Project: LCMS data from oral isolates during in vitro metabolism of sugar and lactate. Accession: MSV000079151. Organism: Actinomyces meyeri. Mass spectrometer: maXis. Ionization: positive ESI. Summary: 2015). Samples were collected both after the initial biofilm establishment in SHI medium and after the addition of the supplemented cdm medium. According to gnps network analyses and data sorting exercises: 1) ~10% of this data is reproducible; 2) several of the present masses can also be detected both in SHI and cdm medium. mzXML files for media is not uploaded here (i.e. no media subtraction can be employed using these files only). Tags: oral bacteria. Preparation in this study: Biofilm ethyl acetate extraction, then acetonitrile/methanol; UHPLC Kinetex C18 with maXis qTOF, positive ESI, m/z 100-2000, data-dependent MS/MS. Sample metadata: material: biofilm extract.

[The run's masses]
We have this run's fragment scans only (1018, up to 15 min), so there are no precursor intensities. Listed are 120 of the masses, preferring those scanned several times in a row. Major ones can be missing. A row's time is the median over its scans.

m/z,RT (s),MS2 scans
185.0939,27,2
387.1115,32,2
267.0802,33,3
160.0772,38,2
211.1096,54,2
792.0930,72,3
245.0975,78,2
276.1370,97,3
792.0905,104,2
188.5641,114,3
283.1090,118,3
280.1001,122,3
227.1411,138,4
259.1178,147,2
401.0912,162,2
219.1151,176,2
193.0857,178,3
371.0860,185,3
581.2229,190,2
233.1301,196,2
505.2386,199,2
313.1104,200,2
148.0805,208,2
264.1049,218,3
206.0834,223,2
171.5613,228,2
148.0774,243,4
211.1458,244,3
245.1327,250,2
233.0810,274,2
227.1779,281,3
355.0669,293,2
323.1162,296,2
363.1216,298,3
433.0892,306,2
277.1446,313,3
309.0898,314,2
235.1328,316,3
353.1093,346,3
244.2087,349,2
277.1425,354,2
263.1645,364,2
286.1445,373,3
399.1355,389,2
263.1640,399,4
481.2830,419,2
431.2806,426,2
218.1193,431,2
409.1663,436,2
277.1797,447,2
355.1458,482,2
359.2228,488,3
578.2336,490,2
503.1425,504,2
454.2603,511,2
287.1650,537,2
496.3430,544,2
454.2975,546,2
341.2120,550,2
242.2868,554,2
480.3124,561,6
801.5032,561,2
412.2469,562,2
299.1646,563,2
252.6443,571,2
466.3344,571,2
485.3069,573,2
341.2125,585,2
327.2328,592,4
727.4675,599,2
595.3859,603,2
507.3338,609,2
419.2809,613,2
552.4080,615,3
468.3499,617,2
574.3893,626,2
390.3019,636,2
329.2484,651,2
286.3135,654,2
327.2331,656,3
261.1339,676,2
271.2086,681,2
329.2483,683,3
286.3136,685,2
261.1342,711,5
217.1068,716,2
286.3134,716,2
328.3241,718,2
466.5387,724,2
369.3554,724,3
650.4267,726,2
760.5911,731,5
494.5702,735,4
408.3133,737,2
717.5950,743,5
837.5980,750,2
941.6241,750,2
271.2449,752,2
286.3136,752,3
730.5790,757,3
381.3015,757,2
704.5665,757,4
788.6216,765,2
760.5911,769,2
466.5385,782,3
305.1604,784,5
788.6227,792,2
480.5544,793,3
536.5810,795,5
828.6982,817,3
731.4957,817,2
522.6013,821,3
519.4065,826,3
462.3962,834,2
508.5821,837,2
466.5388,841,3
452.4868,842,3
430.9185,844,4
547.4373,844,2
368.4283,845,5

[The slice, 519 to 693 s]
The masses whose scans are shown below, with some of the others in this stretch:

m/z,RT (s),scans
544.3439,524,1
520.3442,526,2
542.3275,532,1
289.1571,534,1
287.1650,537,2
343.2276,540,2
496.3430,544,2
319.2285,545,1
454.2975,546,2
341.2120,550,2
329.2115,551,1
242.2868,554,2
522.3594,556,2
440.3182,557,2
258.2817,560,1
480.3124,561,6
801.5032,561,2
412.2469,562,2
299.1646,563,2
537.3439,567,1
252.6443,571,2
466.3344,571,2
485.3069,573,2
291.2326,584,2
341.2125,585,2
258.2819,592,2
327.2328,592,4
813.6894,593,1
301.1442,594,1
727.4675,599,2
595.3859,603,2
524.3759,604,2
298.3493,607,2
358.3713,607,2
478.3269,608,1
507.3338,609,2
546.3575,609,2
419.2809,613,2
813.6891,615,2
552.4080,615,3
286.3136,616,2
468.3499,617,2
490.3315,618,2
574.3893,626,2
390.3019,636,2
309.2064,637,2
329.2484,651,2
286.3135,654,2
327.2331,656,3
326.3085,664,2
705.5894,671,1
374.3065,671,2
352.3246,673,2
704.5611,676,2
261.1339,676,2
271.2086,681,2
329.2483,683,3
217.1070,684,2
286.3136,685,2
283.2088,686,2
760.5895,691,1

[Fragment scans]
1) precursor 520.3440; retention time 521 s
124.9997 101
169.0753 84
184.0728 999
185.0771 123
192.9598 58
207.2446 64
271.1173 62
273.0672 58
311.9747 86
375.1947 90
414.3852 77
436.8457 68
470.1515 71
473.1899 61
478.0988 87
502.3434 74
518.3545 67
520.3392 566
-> A weak lead: LPC 18:2, C26H50NO7P, [M+H]+.
Peak assignments:
  520.3392 C26H51NO7P+ (precursor)
  375.1947 C18H32O6P+
  184.0728 C5H15NO4P+
  124.9997 C2H6O4P+

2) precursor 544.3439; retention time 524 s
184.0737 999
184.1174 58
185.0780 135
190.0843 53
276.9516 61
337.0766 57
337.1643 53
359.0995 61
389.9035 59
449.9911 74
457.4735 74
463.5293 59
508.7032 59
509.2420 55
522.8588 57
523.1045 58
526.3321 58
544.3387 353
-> Tentative composition C28H51NO7P+. Likely class: Glycerophospholipids.
Peak assignments:
  544.3387 C28H51NO7P+ (precursor)
  526.3321 C28H49NO6P+
  190.0843 C11H12NO2+

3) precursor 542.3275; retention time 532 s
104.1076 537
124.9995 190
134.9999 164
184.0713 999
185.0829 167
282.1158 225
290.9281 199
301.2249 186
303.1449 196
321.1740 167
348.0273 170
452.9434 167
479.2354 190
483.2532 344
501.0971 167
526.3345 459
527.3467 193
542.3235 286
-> Tentative composition C26H50NNaO7P+. Another ion of the same compound would help confirm this. Much of the strong signal is not assigned to this ion.

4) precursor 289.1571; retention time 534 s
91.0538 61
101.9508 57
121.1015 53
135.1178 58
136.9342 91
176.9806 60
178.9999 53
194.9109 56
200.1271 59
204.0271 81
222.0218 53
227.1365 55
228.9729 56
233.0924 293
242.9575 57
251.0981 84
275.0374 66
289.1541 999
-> Tentative composition C12H27NaO4P+. A better scan would help confirm this.

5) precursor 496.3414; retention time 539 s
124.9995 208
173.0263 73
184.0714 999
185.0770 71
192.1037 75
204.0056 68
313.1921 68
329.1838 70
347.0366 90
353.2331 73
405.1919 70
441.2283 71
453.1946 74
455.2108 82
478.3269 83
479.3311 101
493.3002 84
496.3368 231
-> Composition C24H51NO7P+; not identified further. Likely class: Glycerophospholipids.
Peak assignments:
  496.3368 C24H51NO7P+ (precursor)
  478.3269 C24H49NO6P+
  192.1037 C11H14NO2+
  184.0714 C5H15NO4P+
  124.9995 C2H6O4P+

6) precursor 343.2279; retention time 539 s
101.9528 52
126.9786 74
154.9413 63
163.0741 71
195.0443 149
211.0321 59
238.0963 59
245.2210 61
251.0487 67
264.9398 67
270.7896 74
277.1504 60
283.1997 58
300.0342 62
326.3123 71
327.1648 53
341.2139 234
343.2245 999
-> Tentative composition C20H32NaO3+. Another ion of the same compound would help confirm this.

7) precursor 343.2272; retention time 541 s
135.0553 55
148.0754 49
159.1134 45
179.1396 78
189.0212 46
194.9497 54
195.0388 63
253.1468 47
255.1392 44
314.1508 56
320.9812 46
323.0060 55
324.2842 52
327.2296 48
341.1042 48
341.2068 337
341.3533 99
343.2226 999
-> Tentative composition C20H32NaO3+. Another ion of the same compound would help confirm this.

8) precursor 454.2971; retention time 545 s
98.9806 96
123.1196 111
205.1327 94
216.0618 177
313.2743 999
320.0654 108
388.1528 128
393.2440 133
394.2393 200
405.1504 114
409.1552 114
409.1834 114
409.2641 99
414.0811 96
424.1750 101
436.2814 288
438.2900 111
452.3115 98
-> [M+H]+ of LPE 16:0, C21H44NO7P (rule-based lipid annotation).
Peak assignments:
  436.2814 C21H43NO6P+
  313.2743 C19H37O3+
  216.0618 C5H15NO6P+

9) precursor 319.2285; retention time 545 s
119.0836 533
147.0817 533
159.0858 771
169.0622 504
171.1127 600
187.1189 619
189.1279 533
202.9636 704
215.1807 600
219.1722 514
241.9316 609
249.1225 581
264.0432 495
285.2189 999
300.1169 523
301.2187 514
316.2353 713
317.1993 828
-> Tentative composition C20H31O3+. Much of the strong signal is not assigned to this ion.

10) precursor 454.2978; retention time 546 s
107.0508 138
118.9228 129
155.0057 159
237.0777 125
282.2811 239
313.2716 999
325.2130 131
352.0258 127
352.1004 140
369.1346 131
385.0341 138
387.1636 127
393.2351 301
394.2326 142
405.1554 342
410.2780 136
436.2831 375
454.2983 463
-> Tentative composition C21H45NO7P+. A better scan would help confirm this.

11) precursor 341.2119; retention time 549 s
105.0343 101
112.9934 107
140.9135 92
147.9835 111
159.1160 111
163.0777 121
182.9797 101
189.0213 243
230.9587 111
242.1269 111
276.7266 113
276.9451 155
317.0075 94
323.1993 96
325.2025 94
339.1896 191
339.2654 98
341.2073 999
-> Tentative composition C22H29O3+. A better scan would help confirm this.

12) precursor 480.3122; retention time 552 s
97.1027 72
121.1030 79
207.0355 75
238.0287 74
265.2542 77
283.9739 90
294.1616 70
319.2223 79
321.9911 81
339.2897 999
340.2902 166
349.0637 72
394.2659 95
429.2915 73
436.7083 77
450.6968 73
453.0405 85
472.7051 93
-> Level 3: LPE 18:1 | C23H46NO7P | [M+H]+.
Peak assignments:
  339.2897 C21H39O3+
  319.2223 C20H31O3+
  265.2542 C18H33O+
  97.1027 C7H13+

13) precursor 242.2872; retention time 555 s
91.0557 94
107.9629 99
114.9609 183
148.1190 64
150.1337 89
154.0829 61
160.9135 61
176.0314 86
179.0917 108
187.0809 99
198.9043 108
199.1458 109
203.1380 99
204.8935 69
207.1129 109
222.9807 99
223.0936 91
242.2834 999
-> Tentative composition C16H36N+. A better scan would help confirm this.

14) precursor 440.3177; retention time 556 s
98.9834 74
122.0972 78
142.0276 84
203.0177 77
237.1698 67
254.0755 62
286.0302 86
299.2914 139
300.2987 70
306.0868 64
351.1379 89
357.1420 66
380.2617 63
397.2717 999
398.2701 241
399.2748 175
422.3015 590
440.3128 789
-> Tentative composition C28H42NO3+.
Peak assignments:
  440.3128 C28H42NO3+ (precursor)
  422.3015 C28H40NO2+
  398.2701 C25H36NO3+
  397.2717 C26H37O3+
  380.2617 C25H34NO2+
  122.0972 C8H12N+

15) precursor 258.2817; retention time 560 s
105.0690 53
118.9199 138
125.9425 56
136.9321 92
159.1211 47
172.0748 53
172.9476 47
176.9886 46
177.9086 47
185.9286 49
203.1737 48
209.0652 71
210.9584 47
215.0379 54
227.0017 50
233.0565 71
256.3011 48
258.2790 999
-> Tentative composition C16H36NO+. A better scan would help confirm this.

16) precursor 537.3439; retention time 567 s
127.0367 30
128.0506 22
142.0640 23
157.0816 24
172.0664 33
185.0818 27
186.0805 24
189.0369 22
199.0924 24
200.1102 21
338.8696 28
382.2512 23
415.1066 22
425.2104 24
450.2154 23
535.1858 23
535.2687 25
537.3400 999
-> Tentative composition C28H50NaO8+. A better scan would help confirm this.

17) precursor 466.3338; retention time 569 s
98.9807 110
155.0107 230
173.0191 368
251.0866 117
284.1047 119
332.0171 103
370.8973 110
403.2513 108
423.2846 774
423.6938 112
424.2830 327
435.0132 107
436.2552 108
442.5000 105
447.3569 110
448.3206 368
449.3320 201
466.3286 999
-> Composition C23H49NO6P+; not identified further. A better scan would help confirm this.

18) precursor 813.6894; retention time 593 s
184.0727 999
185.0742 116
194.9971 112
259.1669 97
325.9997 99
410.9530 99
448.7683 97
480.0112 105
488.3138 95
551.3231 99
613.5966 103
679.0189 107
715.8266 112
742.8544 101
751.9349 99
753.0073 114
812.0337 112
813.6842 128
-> Fragments are those of a sphingomyelin. Mass fits SM 42:2;O2, C47H93N2O6P, as [M+H]+.
Peak assignments:
  813.6842 C47H94N2O6P+ (precursor)
  488.3138 C25H47NO6P+
  184.0727 C5H15NO4P+

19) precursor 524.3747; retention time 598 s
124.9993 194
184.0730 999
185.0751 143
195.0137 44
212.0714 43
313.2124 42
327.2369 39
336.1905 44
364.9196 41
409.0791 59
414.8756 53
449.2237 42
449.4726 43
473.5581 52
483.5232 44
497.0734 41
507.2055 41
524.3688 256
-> Composition C26H55NO7P+; not identified further. Likely class: Glycerophospholipids.
Peak assignments:
  524.3688 C26H55NO7P+ (precursor)
  336.1905 C15H31NO5P+
  313.2124 C14H34O5P+
  184.0730 C5H15NO4P+
  124.9993 C2H6O4P+

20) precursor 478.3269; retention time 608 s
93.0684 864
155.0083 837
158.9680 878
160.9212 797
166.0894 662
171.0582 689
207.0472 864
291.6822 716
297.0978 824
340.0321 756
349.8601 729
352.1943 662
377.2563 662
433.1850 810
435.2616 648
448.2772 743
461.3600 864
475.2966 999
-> Tentative composition C33H40N3+. A better scan would help confirm this.

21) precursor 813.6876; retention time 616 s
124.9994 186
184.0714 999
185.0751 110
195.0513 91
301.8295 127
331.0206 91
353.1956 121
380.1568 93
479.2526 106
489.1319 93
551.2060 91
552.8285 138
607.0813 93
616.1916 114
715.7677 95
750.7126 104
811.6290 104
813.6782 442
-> Fragments are those of a sphingomyelin. Mass fits SM 42:2;O2, C47H93N2O6P, as [M+H]+.
Peak assignments:
  813.6782 C47H94N2O6P+ (precursor)
  195.0513 C5H12N2O4P+
  184.0714 C5H15NO4P+

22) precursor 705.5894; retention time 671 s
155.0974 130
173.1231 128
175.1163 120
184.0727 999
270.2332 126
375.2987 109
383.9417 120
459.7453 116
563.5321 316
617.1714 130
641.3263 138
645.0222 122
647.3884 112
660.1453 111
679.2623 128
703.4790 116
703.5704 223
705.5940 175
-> SM 34:0;O2, C39H81N2O6P, [M+H]+; sphingomyelin by its class-specific fragments.
Peak assignments:
  705.5940 C39H82N2O6P+ (precursor)
  184.0727 C5H15NO4P+

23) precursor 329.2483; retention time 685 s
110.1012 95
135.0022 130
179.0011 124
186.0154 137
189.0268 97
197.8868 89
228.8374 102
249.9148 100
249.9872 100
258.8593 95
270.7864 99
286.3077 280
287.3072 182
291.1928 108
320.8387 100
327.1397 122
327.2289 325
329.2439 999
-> Composition C22H33O2+; not identified further. A better scan would help confirm this. Much of the strong signal is not assigned to this ion.

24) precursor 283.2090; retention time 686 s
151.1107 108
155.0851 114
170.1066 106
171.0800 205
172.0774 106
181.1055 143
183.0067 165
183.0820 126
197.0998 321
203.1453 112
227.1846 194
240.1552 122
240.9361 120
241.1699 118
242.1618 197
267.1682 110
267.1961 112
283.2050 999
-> Tentative composition C20H27O+. A better scan would help confirm this. Much of the strong signal is not assigned to this ion.

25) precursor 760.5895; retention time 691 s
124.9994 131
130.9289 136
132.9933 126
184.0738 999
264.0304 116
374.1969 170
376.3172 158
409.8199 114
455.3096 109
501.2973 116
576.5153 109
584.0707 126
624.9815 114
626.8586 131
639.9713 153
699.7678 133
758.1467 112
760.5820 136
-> PC 34:1, C42H82NO8P, [M+H]+; phosphatidylcholine by its class-specific fragments. Sum composition; the individual chains are not resolved.
Peak assignments:
  760.5820 C42H83NO8P+ (precursor)
  455.3096 C22H48O7P+
  124.9994 C2H6O4P+

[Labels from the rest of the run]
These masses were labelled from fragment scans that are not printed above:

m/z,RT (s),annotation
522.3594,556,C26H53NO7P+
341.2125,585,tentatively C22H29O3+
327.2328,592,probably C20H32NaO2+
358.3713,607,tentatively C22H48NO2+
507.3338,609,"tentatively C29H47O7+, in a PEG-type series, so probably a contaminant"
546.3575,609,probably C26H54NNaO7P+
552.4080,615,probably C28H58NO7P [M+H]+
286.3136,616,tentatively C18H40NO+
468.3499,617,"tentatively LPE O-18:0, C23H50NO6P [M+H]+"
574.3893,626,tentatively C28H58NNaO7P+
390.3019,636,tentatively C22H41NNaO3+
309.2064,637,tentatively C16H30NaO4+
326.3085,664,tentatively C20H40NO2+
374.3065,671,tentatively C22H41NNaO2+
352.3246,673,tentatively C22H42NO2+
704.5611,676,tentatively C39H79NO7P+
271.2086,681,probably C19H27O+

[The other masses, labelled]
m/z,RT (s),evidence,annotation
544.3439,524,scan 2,tentatively C28H51NO7P+
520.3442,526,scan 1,"tentatively LPC 18:2, C26H50NO7P [M+H]+"
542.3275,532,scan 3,tentatively C26H50NNaO7P+ (the spectrum may be mixed)
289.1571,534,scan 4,tentatively C12H27NaO4P+
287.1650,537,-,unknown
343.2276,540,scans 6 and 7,tentatively C20H32NaO3+
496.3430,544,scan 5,C24H51NO7P+
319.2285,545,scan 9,tentatively C20H31O3+ (the spectrum may be mixed)
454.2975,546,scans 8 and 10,"LPE 16:0, C21H44NO7P [M+H]+"
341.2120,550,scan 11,tentatively C22H29O3+
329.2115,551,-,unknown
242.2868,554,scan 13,tentatively C16H36N+
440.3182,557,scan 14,tentatively C28H42NO3+
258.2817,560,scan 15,tentatively C16H36NO+
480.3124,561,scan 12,"LPE 18:1, C23H46NO7P [M+H]+"
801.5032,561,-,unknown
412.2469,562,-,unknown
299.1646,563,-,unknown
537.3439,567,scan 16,tentatively C28H50NaO8+
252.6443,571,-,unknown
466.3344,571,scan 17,probably C23H49NO6P+
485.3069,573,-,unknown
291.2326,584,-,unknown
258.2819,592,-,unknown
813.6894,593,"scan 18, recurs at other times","SM 42:2;O2, C47H93N2O6P [M+H]+ (perhaps background, or a peak's tail)"
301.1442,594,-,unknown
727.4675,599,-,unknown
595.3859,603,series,"likely a PEG-type polymer or detergent, in a series with steps of C2H4O"
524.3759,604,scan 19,C26H55NO7P+
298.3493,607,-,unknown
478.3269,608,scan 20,tentatively C33H40N3+
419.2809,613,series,"likely a PEG-type polymer or detergent, in a series with steps of C2H4O"
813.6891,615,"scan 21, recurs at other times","SM 42:2;O2, C47H93N2O6P [M+H]+ (perhaps background, or a peak's tail)"
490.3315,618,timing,probably [M+Na]+ of the molecule that gives 468.3499 (tentatively LPE O-18:0)
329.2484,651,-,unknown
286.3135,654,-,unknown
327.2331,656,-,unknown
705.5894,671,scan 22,"SM 34:0;O2, C39H81N2O6P [M+H]+"
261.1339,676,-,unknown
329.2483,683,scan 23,probably C22H33O2+ (the spectrum may be mixed)
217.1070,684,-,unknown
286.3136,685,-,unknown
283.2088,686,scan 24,tentatively C20H27O+ (the spectrum may be mixed)
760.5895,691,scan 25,"PC 34:1, C42H82NO8P [M+H]+"

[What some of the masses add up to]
- At 617 s, 2 masses probably come from one molecule, tentatively LPE O-18:0 (C23H50NO6P): 468.3499 [M+H]+ and 490.3315 [M+Na]+.